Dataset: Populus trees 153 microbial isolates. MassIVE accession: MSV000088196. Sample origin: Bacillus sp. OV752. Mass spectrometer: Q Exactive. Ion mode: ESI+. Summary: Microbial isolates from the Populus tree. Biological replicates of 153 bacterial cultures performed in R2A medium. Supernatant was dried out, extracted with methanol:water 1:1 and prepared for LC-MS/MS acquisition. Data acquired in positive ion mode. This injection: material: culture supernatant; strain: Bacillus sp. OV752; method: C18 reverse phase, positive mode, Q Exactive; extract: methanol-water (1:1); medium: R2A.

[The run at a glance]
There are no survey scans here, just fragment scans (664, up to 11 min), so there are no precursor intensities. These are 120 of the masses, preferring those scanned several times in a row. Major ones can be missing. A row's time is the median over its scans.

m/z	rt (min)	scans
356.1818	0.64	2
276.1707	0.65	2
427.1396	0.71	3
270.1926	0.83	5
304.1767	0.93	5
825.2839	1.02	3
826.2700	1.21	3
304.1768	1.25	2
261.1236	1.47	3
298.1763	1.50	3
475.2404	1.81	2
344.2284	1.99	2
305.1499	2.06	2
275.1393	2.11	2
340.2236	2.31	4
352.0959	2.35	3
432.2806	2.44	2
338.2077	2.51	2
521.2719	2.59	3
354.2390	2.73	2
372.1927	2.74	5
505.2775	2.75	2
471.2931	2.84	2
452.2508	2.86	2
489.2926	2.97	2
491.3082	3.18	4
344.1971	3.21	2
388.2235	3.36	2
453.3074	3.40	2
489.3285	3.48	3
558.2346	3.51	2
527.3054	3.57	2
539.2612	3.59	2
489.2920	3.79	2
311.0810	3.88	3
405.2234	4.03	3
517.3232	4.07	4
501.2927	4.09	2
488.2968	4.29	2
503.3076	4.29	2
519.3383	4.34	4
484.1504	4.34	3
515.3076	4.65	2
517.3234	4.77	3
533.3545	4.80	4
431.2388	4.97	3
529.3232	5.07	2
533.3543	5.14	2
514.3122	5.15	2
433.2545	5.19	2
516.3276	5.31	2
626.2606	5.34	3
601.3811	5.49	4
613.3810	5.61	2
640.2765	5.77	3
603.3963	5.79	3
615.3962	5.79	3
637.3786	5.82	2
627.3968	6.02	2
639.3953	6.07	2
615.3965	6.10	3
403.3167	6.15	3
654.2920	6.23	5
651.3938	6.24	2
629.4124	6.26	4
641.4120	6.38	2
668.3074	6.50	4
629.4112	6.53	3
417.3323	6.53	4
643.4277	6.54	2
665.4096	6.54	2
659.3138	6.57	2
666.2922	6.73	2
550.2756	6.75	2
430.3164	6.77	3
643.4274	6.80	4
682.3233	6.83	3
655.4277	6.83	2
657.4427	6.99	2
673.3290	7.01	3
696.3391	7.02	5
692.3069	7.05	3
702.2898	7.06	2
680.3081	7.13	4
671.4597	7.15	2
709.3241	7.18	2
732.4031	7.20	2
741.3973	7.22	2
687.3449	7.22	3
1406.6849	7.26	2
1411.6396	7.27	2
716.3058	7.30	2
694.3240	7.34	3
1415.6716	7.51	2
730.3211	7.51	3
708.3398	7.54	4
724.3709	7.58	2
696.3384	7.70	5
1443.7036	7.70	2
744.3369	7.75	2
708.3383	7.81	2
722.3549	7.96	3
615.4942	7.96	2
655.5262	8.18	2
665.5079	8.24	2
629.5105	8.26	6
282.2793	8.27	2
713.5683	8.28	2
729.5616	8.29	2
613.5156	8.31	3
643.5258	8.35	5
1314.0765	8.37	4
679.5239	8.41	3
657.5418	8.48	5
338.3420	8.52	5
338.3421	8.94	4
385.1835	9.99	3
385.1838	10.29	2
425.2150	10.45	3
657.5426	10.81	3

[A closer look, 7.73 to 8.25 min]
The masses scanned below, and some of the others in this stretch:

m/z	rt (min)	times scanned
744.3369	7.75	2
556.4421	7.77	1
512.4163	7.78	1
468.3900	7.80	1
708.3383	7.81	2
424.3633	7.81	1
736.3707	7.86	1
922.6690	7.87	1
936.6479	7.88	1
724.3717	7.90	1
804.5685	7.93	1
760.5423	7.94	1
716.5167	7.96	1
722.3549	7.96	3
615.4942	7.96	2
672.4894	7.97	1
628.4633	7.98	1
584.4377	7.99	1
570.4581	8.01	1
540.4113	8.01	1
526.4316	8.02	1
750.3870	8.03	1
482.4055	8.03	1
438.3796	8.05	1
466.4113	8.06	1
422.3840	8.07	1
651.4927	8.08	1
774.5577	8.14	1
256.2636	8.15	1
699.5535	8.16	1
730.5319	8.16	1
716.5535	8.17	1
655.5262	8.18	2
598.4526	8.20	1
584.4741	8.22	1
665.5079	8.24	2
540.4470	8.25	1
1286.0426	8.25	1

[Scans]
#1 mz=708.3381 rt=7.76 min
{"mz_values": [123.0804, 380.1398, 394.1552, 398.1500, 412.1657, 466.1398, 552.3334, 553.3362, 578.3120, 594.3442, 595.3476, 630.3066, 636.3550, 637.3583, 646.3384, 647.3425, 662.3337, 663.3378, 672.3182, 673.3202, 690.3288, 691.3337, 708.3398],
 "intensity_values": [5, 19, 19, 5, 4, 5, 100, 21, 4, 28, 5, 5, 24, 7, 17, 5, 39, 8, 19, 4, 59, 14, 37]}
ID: Formula only (level 4): C38H44F3N5O5, [M+H]+.
Annotated peaks: m/z 123.0804 C8H11O+; m/z 636.3550 C36H45F3N5O2+ (loss of C2O3); m/z 662.3337 C37H43F3N5O3+ (loss of CH2O2); m/z 672.3182 C38H41F3N5O3+ (loss of 2 H2O); m/z 690.3288 C38H43F3N5O4+ (loss of H2O); m/z 708.3398 C38H45F3N5O5+ (precursor)

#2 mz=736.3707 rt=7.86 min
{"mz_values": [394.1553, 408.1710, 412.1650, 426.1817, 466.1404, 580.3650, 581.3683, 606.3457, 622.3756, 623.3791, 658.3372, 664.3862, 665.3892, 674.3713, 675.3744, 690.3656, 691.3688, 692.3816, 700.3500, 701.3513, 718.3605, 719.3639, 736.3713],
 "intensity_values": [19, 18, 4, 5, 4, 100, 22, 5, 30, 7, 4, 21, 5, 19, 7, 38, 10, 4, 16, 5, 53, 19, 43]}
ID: Ion C42H50N5O7+, likely [M+H]+ of C42H49N5O7; structure open.
Annotated peaks: m/z 394.1553 C25H20N3O2+; m/z 408.1710 C26H22N3O2+; m/z 412.1650 C25H22N3O3+; m/z 426.1817 C26H24N3O3+; m/z 466.1404 C27H20N3O5+; m/z 580.3650 C36H46N5O2+; m/z 606.3457 C37H44N5O3+; m/z 622.3756 C38H48N5O3+; m/z 664.3862 C40H50N5O4+ (loss of C2O3); m/z 674.3713 C41H48N5O4+ (loss of CH2O3); m/z 690.3656 C41H48N5O5+ (loss of CH2O2); m/z 692.3816 C41H50N5O5+ (loss of CO2); m/z 700.3500 C42H46N5O5+ (loss of 2 H2O); m/z 718.3605 C42H48N5O6+ (loss of H2O); m/z 736.3713 C42H50N5O7+ (precursor)

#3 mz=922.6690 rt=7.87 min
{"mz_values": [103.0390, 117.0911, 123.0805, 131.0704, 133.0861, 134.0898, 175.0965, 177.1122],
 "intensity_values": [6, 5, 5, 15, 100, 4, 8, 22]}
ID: Tentative composition C45H96NO17+.
Chance of each structure for C45H92O17 [M+NH4]+: CCCCCCCCCCCCCOCCOCCOCCOCCOCCOCCOCCOCCOCCOCCOCCOCCOCCOCCOCCOCCO (0.42); CC(C)CCCCCCCCCCOCCOCCOCCOCCOCCOCCOCCOCCOCCOCCOCCOCCOCCOCCOCCOCCO (0.06); not listed (0.52)
Annotated peaks: m/z 103.0390 C4H7O3+; m/z 117.0911 C6H13O2+; m/z 123.0805 C8H11O+; m/z 131.0704 C6H11O3+; m/z 133.0861 C6H13O3+; m/z 175.0965 C8H15O4+; m/z 177.1122 C8H17O4+

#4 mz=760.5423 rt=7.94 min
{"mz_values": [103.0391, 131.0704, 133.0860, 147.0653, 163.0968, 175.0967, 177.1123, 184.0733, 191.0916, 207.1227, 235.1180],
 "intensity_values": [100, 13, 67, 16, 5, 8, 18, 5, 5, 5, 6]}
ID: Ion C37H78NO14+, likely [M+NH4]+ of C37H74O14; structure open. Likely class: Carboxylic acids and derivatives.
Chance of each structure for C37H74O14 [M+NH4]+: CCCCCCCCCCCCCOCCOCCOCCOCCOCCOCCOCCOCCOCCOCCOCCOCC(=O)O (0.18); CCCCCCCCCCCCCOC(=O)COCCOCCOCCOCCOCCOCCOCCOCCOCCOCCOCCO (in silico) (0.03); not listed (0.79)
Annotated peaks: m/z 103.0391 C4H7O3+; m/z 131.0704 C6H11O3+; m/z 133.0860 C6H13O3+; m/z 147.0653 C6H11O4+; m/z 163.0968 C7H15O4+; m/z 175.0967 C8H15O4+; m/z 177.1123 C8H17O4+; m/z 191.0916 C8H15O5+; m/z 207.1227 C9H19O5+; m/z 235.1180 C10H19O6+

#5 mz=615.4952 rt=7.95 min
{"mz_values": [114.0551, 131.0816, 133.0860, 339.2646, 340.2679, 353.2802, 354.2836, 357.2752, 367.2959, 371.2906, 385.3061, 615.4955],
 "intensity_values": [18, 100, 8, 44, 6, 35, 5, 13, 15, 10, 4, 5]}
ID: Formula only (level 4): C34H66N2O7, [M+H]+.
Annotated peaks: m/z 114.0551 C5H8NO2+; m/z 131.0816 C5H11N2O2+; m/z 339.2646 C19H35N2O3+; m/z 353.2802 C20H37N2O3+; m/z 357.2752 C19H37N2O4+; m/z 367.2959 C21H39N2O3+; m/z 371.2906 C20H39N2O4+; m/z 385.3061 C21H41N2O4+; m/z 615.4955 C34H67N2O7+ (precursor)

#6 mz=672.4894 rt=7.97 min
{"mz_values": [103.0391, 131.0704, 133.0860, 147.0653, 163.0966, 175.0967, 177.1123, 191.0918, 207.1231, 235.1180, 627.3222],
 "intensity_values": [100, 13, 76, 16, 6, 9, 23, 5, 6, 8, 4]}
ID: Ion C33H70NO12+, likely [M+NH4]+ of C33H66O12; structure open. Likely class: Carboxylic acids and derivatives.
Chance of each structure for C33H66O12 [M+NH4]+: CCCCCCCCCCCCCOCCOCCOCCOCCOCCOCCOCCOCCOCCOCC(=O)O (0.34); CCCCCCCCCCCCCOC(=O)COCCOCCOCCOCCOCCOCCOCCOCCOCCO (in silico) (0.04); not listed (0.62)
Annotated peaks: m/z 103.0391 C4H7O3+; m/z 131.0704 C6H11O3+; m/z 133.0860 C6H13O3+; m/z 147.0653 C6H11O4+; m/z 163.0966 C7H15O4+; m/z 175.0967 C8H15O4+; m/z 177.1123 C8H17O4+; m/z 191.0918 C8H15O5+; m/z 207.1231 C9H19O5+; m/z 235.1180 C10H19O6+

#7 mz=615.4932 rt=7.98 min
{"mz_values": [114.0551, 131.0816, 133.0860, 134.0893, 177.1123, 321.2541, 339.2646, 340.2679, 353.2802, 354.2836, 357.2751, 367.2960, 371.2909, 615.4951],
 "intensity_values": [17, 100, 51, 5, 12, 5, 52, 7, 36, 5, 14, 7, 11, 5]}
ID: Ranked ion formulas (unconfirmed): C34H67N2O7+ 0.78. The first would be C34H66N2O7 as [M+H]+. Assuming C34H67N2O7+: peaks explained: 371.2909 C20H39N2O4+, 367.2960 C21H39N2O3+, 357.2751 C19H37N2O4+, 353.2802 C20H37N2O3+, 339.2646 C19H35N2O3+, 321.2541 C19H33N2O2+, 131.0816 C5H11N2O2+, 114.0551 C5H8NO2+.

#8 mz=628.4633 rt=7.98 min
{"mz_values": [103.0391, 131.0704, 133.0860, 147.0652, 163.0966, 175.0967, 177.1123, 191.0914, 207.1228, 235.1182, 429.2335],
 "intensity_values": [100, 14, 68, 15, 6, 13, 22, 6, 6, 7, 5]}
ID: Ion C31H66NO11+, likely [M+NH4]+ of C31H62O11; structure open. Likely class: Carboxylic acids and derivatives.
Chance of each structure for C31H62O11 [M+NH4]+: CCCCCCCCCCCCCOCCOCCOCCOCCOCCOCCOCCOCCOCC(=O)O (0.19); not listed (0.81)
Annotated peaks: m/z 103.0391 C4H7O3+; m/z 131.0704 C6H11O3+; m/z 133.0860 C6H13O3+; m/z 147.0652 C6H11O4+; m/z 163.0966 C7H15O4+; m/z 175.0967 C8H15O4+; m/z 177.1123 C8H17O4+; m/z 191.0914 C8H15O5+; m/z 207.1228 C9H19O5+; m/z 235.1182 C10H19O6+; m/z 429.2335 C18H37O11+

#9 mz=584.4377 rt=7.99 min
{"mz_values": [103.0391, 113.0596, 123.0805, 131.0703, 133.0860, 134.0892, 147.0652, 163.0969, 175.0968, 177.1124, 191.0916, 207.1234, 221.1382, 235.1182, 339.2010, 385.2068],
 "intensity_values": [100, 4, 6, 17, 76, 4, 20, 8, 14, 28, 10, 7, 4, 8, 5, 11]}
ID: Ion C29H62NO10+, likely [M+NH4]+ of C29H58O10; structure open. Likely class: Carboxylic acids and derivatives.
Chance of each structure for C29H58O10 [M+NH4]+: CCCCCCCCCCCCCOCCOCCOCCOCCOCCOCCOCCOCC(=O)O (0.21); not listed (0.79)
Annotated peaks: m/z 103.0391 C4H7O3+; m/z 113.0596 C6H9O2+; m/z 123.0805 C8H11O+; m/z 131.0703 C6H11O3+; m/z 133.0860 C6H13O3+; m/z 147.0652 C6H11O4+; m/z 163.0969 C7H15O4+; m/z 175.0968 C8H15O4+; m/z 177.1124 C8H17O4+; m/z 191.0916 C8H15O5+; m/z 207.1234 C9H19O5+; m/z 221.1382 C10H21O5+; m/z 235.1182 C10H19O6+; m/z 339.2010 C15H31O8+; m/z 385.2068 C16H33O10+

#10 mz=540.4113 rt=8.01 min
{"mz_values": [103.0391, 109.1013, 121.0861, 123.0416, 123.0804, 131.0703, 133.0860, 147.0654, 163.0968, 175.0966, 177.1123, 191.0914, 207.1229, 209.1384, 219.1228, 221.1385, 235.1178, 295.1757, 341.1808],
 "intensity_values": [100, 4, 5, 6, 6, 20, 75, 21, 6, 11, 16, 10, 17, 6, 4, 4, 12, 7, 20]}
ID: Ion C27H58NO9+, likely [M+NH4]+ of C27H54O9; structure open. Likely class: Carboxylic acids and derivatives.
Annotated peaks: m/z 103.0391 C4H7O3+; m/z 109.1013 C8H13+; m/z 121.0861 C5H13O3+; m/z 123.0804 C8H11O+; m/z 131.0703 C6H11O3+; m/z 133.0860 C6H13O3+; m/z 147.0654 C6H11O4+; m/z 163.0968 C7H15O4+; m/z 175.0966 C8H15O4+; m/z 177.1123 C8H17O4+; m/z 191.0914 C8H15O5+; m/z 207.1229 C9H19O5+; m/z 209.1384 C9H21O5+; m/z 219.1228 C10H19O5+; m/z 221.1385 C10H21O5+; m/z 235.1178 C10H19O6+; m/z 295.1757 C13H27O7+; m/z 341.1808 C14H29O9+

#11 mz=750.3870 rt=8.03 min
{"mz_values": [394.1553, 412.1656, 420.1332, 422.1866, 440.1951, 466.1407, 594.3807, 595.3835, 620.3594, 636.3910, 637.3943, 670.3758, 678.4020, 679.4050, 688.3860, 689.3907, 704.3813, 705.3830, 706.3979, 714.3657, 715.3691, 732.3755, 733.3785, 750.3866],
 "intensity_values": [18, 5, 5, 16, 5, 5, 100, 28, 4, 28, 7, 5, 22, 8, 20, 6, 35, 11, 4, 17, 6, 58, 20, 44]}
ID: Formula only (level 4): C40H51F3N7O2P, [M+H]+.

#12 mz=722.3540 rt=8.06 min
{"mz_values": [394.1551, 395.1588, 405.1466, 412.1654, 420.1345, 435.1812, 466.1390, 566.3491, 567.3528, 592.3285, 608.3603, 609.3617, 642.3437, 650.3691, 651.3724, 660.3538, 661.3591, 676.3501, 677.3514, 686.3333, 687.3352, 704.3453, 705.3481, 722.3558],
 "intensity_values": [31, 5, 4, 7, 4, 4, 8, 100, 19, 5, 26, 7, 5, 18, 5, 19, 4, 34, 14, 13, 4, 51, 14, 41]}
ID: Formula C39H46F3N5O5 ([M+H]+), rings plus double bonds: 18. No structure assigned.
Annotated peaks: m/z 405.1466 C26H20F3O+; m/z 420.1345 C23H19FN3O4+; m/z 650.3691 C37H47F3N5O2+ (loss of C2O3); m/z 676.3501 C38H45F3N5O3+ (loss of CH2O2); m/z 686.3333 C39H43F3N5O3+ (loss of 2 H2O); m/z 704.3453 C39H45F3N5O4+ (loss of H2O); m/z 722.3558 C39H47F3N5O5+ (precursor)

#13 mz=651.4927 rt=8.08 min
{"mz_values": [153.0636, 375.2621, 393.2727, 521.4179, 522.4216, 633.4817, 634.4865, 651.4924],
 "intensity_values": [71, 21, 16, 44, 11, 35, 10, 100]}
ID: Ion C35H68N2NaO7+, likely [M+Na]+ of C35H68N2O7; structure open. Another ion of the same compound would help confirm this.
Annotated peaks: m/z 153.0636 C5H10N2NaO2+; m/z 375.2621 C20H36N2NaO3+; m/z 393.2727 C20H38N2NaO4+; m/z 633.4817 C35H66N2NaO6+ (loss of H2O); m/z 651.4924 C35H68N2NaO7+ (precursor)

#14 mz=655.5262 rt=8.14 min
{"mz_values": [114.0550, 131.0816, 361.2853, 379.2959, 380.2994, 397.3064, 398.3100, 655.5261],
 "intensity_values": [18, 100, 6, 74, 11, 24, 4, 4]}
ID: Ion C37H71N2O7+, likely [M+H]+ of C37H70N2O7; structure open. Likely class: Carboxylic acids and derivatives.
Annotated peaks: m/z 114.0550 C5H8NO2+; m/z 131.0816 C5H11N2O2+; m/z 379.2959 C22H39N2O3+; m/z 397.3064 C22H41N2O4+; m/z 655.5261 C37H71N2O7+ (precursor)

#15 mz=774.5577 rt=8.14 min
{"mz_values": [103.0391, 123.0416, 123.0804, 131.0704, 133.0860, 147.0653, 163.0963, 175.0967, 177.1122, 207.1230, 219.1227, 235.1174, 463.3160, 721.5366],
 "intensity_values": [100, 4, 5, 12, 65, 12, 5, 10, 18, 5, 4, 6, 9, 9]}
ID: Ion C38H80NO14+, likely [M+NH4]+ of C38H76O14; structure open.
Chance of each structure for C38H76O14 [M+NH4]+: CCCCCCCCCCCCCCOCCOCCOCCOCCOCCOCCOCCOCCOCCOCCOCCOCC(=O)O (0.23); CCCCCCCCCCOCCOCCOCCOCCOCCOCCOCCOCCOCCOCCOCCOCC(=O)OC(C)(C)C (0.14); CCCCCCCCCCCCCCOC(=O)COCCOCCOCCOCCOCCOCCOCCOCCOCCOCCOCCO (in silico) (0.05); not listed (0.58)
Annotated peaks: m/z 103.0391 C4H7O3+; m/z 123.0804 C8H11O+; m/z 131.0704 C6H11O3+; m/z 133.0860 C6H13O3+; m/z 147.0653 C6H11O4+; m/z 163.0963 C7H15O4+; m/z 175.0967 C8H15O4+; m/z 177.1122 C8H17O4+; m/z 207.1230 C9H19O5+; m/z 219.1227 C10H19O5+; m/z 235.1174 C10H19O6+

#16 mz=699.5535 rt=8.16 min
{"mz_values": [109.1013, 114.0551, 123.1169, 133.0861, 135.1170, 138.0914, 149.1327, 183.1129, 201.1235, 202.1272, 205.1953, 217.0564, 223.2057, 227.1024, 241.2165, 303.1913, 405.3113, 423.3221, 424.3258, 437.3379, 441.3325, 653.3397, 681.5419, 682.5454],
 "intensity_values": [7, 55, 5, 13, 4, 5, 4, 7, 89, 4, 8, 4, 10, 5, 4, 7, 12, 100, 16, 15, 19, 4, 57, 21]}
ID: Ranked ion formulas (unconfirmed): C39H75N2O8+ 0.77. The first would be C39H74N2O8 as [M+H]+. Assuming C39H75N2O8+: assigned product ions: 681.5419 C39H73N2O7+, 441.3325 C24H45N2O5+, 437.3379 C25H45N2O4+, 423.3221 C24H43N2O4+, 303.1913 C14H27N2O5+, 241.2165 C15H29O2+, 227.1024 C10H15N2O4+, 223.2057 C15H27O+, 205.1953 C15H25+, 201.1235 C9H17N2O3+, 183.1129 C9H15N2O2+, 149.1327 C11H17+, 138.0914 C8H12NO+, 135.1170 C10H15+, 123.1169 C9H15+, 114.0551 C5H8NO2+, 109.1013 C8H13+. Mass differences fit H2O to 681.5419.

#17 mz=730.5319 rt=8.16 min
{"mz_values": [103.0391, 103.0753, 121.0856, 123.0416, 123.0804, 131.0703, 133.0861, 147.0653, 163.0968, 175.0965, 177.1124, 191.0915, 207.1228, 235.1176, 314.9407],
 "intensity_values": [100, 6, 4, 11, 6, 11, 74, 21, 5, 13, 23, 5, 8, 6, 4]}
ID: Ion C36H76NO13+, likely [M+NH4]+ of C36H72O13; structure open. Likely class: Carboxylic acids and derivatives.
Chance of each structure for C36H72O13 [M+NH4]+: CCCCCCCCCCCCCCOCCOCCOCCOCCOCCOCCOCCOCCOCCOCCOCC(=O)O (0.34); CCCCCCCCCCOCCOCCOCCOCCOCCOCCOCCOCCOCCOCCOCC(=O)OC(C)(C)C (0.16); CCCCCCCCCCCCCCOC(=O)COCCOCCOCCOCCOCCOCCOCCOCCOCCOCCO (in silico) (0.03); not listed (0.47)
Annotated peaks: m/z 103.0391 C4H7O3+; m/z 103.0753 C5H11O2+; m/z 121.0856 C5H13O3+; m/z 123.0804 C8H11O+; m/z 131.0703 C6H11O3+; m/z 133.0861 C6H13O3+; m/z 147.0653 C6H11O4+; m/z 163.0968 C7H15O4+; m/z 175.0965 C8H15O4+; m/z 177.1124 C8H17O4+; m/z 191.0915 C8H15O5+; m/z 207.1228 C9H19O5+; m/z 235.1176 C10H19O6+

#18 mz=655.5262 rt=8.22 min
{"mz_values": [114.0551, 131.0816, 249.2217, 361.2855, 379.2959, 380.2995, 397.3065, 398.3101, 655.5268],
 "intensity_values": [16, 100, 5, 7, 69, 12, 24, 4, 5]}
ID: Ion C37H71N2O7+, likely [M+H]+ of C37H70N2O7; structure open. Likely class: Carboxylic acids and derivatives.
Annotated peaks: m/z 114.0551 C5H8NO2+; m/z 131.0816 C5H11N2O2+; m/z 249.2217 C17H29O+; m/z 379.2959 C22H39N2O3+; m/z 397.3065 C22H41N2O4+; m/z 655.5268 C37H71N2O7+ (precursor)

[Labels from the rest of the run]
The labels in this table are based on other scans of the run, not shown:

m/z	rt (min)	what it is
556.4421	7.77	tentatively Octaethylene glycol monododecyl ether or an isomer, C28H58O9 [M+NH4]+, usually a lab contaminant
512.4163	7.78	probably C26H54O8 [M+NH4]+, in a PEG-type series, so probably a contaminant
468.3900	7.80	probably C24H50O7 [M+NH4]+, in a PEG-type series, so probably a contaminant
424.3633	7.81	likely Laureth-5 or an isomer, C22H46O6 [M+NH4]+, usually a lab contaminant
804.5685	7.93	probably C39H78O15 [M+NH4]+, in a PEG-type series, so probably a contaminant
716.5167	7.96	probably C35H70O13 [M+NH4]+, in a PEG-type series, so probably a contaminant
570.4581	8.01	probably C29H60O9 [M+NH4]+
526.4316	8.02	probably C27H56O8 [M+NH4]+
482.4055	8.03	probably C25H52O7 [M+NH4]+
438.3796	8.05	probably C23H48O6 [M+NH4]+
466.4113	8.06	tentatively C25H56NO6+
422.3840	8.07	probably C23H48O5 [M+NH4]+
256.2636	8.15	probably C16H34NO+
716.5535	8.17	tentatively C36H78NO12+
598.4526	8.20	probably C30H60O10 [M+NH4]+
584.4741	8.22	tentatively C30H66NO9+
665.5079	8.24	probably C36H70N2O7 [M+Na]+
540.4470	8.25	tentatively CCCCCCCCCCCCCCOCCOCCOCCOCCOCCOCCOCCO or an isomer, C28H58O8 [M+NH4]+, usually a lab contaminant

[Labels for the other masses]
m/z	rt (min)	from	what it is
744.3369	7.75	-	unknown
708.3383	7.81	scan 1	probably C38H44F3N5O5 [M+H]+
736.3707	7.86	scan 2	probably C42H49N5O7 [M+H]+
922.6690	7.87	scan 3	tentatively C45H96NO17+
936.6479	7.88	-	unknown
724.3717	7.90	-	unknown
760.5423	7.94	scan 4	probably C37H74O14 [M+NH4]+, in a PEG-type series, so probably a contaminant
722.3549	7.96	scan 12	probably C39H46F3N5O5 [M+H]+
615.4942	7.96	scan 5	probably C34H66N2O7 [M+H]+
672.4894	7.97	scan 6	probably C33H66O12 [M+NH4]+, in a PEG-type series, so probably a contaminant
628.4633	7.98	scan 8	probably C31H62O11 [M+NH4]+, in a PEG-type series, so probably a contaminant
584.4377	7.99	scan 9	probably C29H58O10 [M+NH4]+, in a PEG-type series, so probably a contaminant
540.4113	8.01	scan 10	probably C27H54O9 [M+NH4]+, in a PEG-type series, so probably a contaminant
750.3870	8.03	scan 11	probably C40H51F3N7O2P [M+H]+
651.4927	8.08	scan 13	probably C35H68N2O7 [M+Na]+
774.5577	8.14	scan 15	probably C38H76O14 [M+NH4]+
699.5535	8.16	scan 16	unknown
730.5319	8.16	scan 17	probably C36H72O13 [M+NH4]+
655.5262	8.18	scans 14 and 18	probably C37H70N2O7 [M+H]+
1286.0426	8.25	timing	probably [2M+H]+ of the molecule that gives 665.5079 (C36H70N2O7)

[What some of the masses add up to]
- At 8.24 min, 2 masses probably come from one molecule, C36H70N2O7: 665.5079 [M+Na]+ and 1286.0426 [2M+H]+.